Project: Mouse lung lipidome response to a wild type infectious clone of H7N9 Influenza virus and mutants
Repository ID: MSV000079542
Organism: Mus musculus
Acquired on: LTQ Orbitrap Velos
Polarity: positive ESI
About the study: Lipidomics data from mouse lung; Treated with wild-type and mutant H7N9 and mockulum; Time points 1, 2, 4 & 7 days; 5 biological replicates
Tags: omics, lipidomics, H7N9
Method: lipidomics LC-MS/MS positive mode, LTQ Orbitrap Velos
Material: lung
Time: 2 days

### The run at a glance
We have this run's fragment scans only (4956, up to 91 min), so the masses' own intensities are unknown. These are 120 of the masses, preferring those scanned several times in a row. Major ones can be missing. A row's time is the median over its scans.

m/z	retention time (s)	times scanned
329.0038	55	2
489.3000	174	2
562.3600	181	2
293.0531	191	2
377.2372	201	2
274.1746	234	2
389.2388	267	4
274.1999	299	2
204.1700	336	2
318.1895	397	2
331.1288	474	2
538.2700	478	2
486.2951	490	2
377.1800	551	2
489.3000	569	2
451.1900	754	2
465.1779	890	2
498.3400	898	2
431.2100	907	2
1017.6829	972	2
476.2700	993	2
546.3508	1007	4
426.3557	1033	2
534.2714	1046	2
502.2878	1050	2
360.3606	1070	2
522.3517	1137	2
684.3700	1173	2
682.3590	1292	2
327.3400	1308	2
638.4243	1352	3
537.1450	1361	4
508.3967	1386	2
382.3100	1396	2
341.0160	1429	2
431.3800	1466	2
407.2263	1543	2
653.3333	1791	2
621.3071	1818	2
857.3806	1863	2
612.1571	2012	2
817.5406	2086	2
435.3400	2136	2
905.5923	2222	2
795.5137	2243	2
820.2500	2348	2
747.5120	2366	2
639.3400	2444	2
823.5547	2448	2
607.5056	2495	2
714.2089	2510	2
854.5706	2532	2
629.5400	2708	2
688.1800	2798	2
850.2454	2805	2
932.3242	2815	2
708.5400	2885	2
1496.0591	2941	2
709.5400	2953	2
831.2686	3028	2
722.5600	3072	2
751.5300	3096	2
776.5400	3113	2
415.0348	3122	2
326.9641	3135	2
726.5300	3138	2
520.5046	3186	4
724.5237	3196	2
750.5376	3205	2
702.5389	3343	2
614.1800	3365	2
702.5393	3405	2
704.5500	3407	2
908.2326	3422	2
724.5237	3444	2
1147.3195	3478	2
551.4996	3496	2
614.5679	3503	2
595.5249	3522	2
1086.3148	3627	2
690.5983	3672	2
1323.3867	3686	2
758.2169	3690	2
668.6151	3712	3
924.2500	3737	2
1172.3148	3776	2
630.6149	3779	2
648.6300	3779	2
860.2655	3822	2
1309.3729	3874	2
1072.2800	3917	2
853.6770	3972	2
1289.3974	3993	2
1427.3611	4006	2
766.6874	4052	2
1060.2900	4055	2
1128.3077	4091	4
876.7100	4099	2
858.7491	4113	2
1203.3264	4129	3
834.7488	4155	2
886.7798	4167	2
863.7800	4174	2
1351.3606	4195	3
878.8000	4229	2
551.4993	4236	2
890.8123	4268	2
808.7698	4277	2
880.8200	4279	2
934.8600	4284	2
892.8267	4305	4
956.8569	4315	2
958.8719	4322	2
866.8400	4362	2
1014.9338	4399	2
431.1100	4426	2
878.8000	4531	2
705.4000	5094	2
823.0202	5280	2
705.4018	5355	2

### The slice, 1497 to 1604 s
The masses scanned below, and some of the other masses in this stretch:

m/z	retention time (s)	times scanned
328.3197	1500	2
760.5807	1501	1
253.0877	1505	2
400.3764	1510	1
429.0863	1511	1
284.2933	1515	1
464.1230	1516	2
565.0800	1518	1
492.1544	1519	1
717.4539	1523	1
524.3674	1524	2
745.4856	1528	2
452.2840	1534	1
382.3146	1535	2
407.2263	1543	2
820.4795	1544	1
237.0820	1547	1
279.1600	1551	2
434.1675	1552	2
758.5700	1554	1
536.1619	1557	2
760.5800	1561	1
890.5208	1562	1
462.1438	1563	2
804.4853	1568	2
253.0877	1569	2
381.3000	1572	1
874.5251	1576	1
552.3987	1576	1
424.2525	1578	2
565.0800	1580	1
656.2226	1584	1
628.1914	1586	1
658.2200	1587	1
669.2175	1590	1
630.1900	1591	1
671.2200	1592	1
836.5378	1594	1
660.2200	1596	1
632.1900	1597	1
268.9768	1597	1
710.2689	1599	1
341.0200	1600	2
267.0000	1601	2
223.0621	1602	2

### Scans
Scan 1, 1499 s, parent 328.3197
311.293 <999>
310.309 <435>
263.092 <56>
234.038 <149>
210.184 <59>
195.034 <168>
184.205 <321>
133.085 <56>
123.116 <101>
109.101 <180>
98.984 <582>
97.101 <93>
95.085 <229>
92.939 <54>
Losses from the precursor: NH3 to 311.293. Assigned product ions: 311.293 C20H39O2+, 310.309 C20H40NO+, 184.205 C12H26N+. [M+H]+ of C20H41NO2; a weak lead is NAE 18:0, CCCCCCCCCCCCCCCCCC(=O)NCCO or something close to it. Confidence 0.65.
Candidates for C20H41NO2 [M+H]+, with the chance of each: NAE 18:0, CCCCCCCCCCCCCCCCCC(=O)NCCO (34%) | other (66%)

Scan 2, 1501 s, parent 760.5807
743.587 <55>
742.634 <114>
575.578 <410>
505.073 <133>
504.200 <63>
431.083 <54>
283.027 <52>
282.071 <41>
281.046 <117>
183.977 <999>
Composition C42H83NO8P+; not identified further. Confidence 0.97. Likely class: Glycerophospholipids.

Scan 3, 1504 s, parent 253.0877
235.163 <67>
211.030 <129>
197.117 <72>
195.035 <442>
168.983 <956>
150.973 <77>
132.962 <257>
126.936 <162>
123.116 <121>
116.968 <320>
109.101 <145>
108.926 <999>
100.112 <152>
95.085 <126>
Fragments with one fitting formula: 123.116 C9H15+, 109.101 C8H13+, 95.085 C7H11+. No formula scored well. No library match.

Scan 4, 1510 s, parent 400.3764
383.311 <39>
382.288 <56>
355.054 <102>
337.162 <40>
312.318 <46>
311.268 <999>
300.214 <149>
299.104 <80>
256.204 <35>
Tentative composition C24H50NO3+. Some main peaks are unassigned, so the spectrum may be mixed.

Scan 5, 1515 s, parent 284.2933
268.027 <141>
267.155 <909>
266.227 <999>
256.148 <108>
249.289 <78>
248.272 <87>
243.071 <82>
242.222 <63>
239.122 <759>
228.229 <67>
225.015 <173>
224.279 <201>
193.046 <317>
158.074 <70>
Tentative composition C18H38NO+. Some main peaks are unassigned, so the spectrum may be mixed.

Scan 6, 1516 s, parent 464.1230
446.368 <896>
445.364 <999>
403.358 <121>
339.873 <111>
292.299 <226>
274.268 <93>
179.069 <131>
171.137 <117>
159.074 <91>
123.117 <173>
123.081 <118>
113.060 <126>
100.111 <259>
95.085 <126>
Fragments with one fitting formula: 171.137 C10H19O2+, 123.117 C9H15+, 123.081 C8H11O+, 100.111 C6H14N+, 95.085 C7H11+. No formula scored well. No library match.

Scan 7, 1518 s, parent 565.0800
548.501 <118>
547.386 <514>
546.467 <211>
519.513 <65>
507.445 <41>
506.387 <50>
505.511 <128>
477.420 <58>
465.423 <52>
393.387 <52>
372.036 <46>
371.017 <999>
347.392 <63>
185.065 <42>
Assigned ions: 372.036 C14H16NO7P2+, 371.017 C13H13N2O7P2+. Tentative composition C16H27N2O16P2+. Confidence 0.66.

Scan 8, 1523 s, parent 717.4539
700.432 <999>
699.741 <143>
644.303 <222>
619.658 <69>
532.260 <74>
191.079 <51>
[M+NH4]+ of C42H57N3O6, probably Antioxidant TH-1790, Cc1cc(C(C)(C)C)c(O)c(C)c1Cn1c(=O)n(Cc2c(C)cc(C(C)(C)C)c(O)c2C)c(=O)n(Cc2c(C)cc(C(C)(C)C)c(O)c2C)c1=O. A better scan would help confirm this. Confidence 0.76.
Candidates for C42H57N3O6 [M+NH4]+, with the chance of each: Antioxidant TH-1790, Cc1cc(C(C)(C)C)c(O)c(C)c1Cn1c(=O)n(Cc2c(C)cc(C(C)(C)C)c(O)c2C)c(=O)n(Cc2c(C)cc(C(C)(C)C)c(O)c2C)c1=O (76%) | other (24%)

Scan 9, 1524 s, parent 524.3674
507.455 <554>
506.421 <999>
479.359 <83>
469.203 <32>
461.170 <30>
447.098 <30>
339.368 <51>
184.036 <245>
Tentative composition C26H55NO7P+. Some main peaks are unassigned, so the spectrum may be mixed.

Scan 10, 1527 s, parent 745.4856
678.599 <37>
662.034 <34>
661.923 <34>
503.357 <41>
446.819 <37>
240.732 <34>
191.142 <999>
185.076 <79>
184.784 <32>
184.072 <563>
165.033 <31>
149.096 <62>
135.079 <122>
Fragments with one fitting formula: 149.096 C10H13O+. Candidate ion formulas, none certain: C43H69O10+ 0.22; C42H70N2O7P+ 0.09. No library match.

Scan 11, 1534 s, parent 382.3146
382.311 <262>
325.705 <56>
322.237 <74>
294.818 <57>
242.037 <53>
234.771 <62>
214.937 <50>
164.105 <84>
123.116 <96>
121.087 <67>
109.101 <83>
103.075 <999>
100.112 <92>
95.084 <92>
Fragments with one fitting formula: 123.116 C9H15+, 109.101 C8H13+, 103.075 C5H11O2+, 100.112 C6H14N+. No formula scored well. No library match.

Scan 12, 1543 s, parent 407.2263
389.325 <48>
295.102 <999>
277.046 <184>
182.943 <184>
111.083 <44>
Ion C20H39O4S2+, likely [M+H]+ of C20H38O4S2; structure open. A better scan would help confirm this. Confidence 0.90.
Candidates for C20H38O4S2 [M+H]+, with the chance of each: CCCCC(CC)COC(=O)CSSCC(=O)OCC(CC)CCCC (21%) | CC(C)CCCCCOC(=O)CSSCC(=O)OCCCCCC(C)C (10%) | octyl 2-[(2-octoxy-2-oxoethyl)disulfanyl]acetate, CCCCCCCCOC(=O)CSSCC(=O)OCCCCCCCC (5%) | other (64%)

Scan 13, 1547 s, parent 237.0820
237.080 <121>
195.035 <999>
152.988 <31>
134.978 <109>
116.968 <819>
Likely inorganic or metal-containing ion. Confidence 0.93.

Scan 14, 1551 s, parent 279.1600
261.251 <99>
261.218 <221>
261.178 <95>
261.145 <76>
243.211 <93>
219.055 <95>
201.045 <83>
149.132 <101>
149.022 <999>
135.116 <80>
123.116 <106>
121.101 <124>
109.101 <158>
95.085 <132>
Fragments with one fitting formula: 149.132 C11H17+, 123.116 C9H15+, 121.101 C9H13+, 109.101 C8H13+, 95.085 C7H11+. Candidate ion formulas, none certain: C13H27O4S+ 0.49. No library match.

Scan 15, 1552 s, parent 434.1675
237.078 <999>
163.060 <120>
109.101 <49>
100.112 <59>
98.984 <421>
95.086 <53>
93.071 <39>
Fragments with one fitting formula: 100.112 C6H14N+, 95.086 C7H11+. No formula scored well. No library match.

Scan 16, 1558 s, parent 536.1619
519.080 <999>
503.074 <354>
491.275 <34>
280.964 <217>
Likely siloxane background ion. A better scan would help confirm this. Confidence 0.93.

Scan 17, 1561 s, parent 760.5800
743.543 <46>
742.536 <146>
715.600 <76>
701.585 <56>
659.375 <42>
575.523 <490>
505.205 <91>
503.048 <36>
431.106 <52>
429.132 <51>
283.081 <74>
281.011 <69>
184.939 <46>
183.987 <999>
Composition C42H83NO8P+; not identified further.

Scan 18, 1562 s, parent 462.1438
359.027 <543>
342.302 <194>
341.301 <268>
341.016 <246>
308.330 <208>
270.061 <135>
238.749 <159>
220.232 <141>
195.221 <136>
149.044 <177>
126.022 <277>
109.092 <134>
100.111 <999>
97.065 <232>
Fragments with one fitting formula: 100.111 C6H14N+, 97.065 C6H9O+. No formula scored well. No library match.

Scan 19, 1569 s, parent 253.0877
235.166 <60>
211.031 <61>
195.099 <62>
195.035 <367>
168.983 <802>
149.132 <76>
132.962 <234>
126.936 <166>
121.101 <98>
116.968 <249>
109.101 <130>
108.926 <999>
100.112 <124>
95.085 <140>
Fragments with one fitting formula: 149.132 C11H17+, 121.101 C9H13+, 109.101 C8H13+, 95.085 C7H11+. No formula scored well. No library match.

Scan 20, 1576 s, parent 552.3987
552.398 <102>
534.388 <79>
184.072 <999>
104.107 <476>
Fragments: 534.388 C28H57NO6P+, 184.072 C5H15NO4P+, 104.107 C5H14NO+. lysophosphatidylcholine; LPC 20:0; C28H58NO7P; [M+H]+. The spectrum gives chain length, not branching or attachment site.

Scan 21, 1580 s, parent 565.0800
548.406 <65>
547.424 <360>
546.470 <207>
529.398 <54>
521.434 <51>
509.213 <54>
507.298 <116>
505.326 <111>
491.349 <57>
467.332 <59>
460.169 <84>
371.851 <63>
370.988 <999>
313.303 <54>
Tentative composition C16H27N2O16P2+. A better scan would help confirm this. Confidence 0.78.
Candidates for C16H26N2O16P2 [M+H]+, with the chance of each: dTDP-D-glucose, Cc1cn(C2CC(O)C(COP(=O)(O)OP(=O)(O)OC3OC(CO)C(O)C(O)C3O)O2)c(=O)[nH]c1=O (28%) | TDP-rhamnose, Cc1cn(C2OC(COP(=O)(O)OP(=O)(O)OC3OC(C)C(O)C(O)C3O)C(O)C2O)c(=O)[nH]c1=O (3%) | other (69%)

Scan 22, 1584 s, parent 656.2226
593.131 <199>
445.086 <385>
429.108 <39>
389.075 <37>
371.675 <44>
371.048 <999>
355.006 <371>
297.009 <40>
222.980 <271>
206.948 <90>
Likely siloxane background ion. A better scan would help confirm this. Confidence 0.93.

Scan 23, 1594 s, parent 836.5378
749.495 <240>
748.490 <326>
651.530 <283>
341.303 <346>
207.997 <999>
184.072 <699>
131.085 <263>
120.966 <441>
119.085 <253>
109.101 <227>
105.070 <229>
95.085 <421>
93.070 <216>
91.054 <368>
Assigned ions: 748.490 C42H71NO8P+, 341.303 C21H41O3+, 184.072 C5H15NO4P+, 131.085 C10H11+, 95.085 C7H11+, 91.054 C7H7+. A weak lead: PS 40:6, C46H78NO10P, [M+H]+. Confidence 0.66.

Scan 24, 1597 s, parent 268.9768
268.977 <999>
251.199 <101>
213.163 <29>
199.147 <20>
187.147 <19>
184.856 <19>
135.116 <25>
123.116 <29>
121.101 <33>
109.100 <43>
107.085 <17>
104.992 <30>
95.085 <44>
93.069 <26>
No formula scored well. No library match.

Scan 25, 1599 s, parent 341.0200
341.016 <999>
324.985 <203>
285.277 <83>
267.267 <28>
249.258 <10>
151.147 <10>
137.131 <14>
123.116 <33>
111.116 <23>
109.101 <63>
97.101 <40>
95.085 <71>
Fragments with one fitting formula: 123.116 C9H15+, 111.116 C8H15+, 109.101 C8H13+, 97.101 C7H13+, 95.085 C7H11+. No formula scored well. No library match.

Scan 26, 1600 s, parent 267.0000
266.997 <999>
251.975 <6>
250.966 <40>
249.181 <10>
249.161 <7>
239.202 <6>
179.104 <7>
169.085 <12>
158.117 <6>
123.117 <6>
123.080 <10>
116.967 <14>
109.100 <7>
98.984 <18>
No formula scored well. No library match.

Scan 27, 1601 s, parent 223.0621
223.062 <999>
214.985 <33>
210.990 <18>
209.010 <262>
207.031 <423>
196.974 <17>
Likely siloxane background ion. Confidence 0.95.

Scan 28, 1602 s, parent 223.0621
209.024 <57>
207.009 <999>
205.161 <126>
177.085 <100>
Likely siloxane background ion. A better scan would help confirm this. Confidence 0.93.

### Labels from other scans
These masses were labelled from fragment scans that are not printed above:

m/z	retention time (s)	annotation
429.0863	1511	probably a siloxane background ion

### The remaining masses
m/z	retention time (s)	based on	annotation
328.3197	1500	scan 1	tentatively NAE 18:0 or an isomer, C20H41NO2 [M+H]+
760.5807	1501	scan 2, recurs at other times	C42H83NO8P+ (perhaps background, or a peak's tail)
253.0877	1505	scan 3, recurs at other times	unassigned (perhaps background, or a peak's tail)
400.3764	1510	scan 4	tentatively C24H50NO3+ (the spectrum may be mixed)
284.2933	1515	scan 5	tentatively C18H38NO+ (the spectrum may be mixed)
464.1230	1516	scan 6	unassigned
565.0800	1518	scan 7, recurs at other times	tentatively C16H27N2O16P2+ (perhaps background, or a peak's tail)
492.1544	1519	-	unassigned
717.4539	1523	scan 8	likely Antioxidant TH-1790, C42H57N3O6 [M+NH4]+, usually a lab contaminant
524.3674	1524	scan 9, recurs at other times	tentatively C26H55NO7P+ (the spectrum may be mixed) (perhaps background, or a peak's tail)
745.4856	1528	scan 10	unassigned
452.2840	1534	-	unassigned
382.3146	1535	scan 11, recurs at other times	unassigned (perhaps background, or a peak's tail)
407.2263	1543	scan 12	probably C20H38O4S2 [M+H]+
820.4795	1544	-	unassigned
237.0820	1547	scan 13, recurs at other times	probably an inorganic or metal-containing ion (perhaps background, or a peak's tail)
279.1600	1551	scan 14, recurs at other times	unassigned (perhaps background, or a peak's tail)
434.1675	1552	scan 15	unassigned
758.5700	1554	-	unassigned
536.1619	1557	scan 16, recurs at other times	probably a siloxane background ion (perhaps background, or a peak's tail)
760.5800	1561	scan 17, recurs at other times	probably C42H83NO8P+ (perhaps background, or a peak's tail)
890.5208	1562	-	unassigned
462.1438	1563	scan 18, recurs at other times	unassigned (perhaps background, or a peak's tail)
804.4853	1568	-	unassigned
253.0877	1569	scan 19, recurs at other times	unassigned (perhaps background, or a peak's tail)
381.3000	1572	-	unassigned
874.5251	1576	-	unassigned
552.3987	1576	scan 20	LPC 20:0, C28H58NO7P [M+H]+
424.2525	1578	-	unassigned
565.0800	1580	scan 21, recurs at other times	tentatively C16H27N2O16P2+ (perhaps background, or a peak's tail)
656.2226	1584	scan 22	probably a siloxane background ion
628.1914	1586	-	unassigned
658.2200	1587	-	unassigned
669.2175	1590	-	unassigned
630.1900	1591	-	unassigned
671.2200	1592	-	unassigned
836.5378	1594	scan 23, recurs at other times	tentatively PS 40:6, C46H78NO10P [M+H]+ (perhaps background, or a peak's tail)
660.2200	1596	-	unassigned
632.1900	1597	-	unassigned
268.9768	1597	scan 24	unassigned
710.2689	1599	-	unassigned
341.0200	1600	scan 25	unassigned
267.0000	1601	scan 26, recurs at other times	unassigned (perhaps background, or a peak's tail)
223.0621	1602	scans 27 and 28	probably a siloxane background ion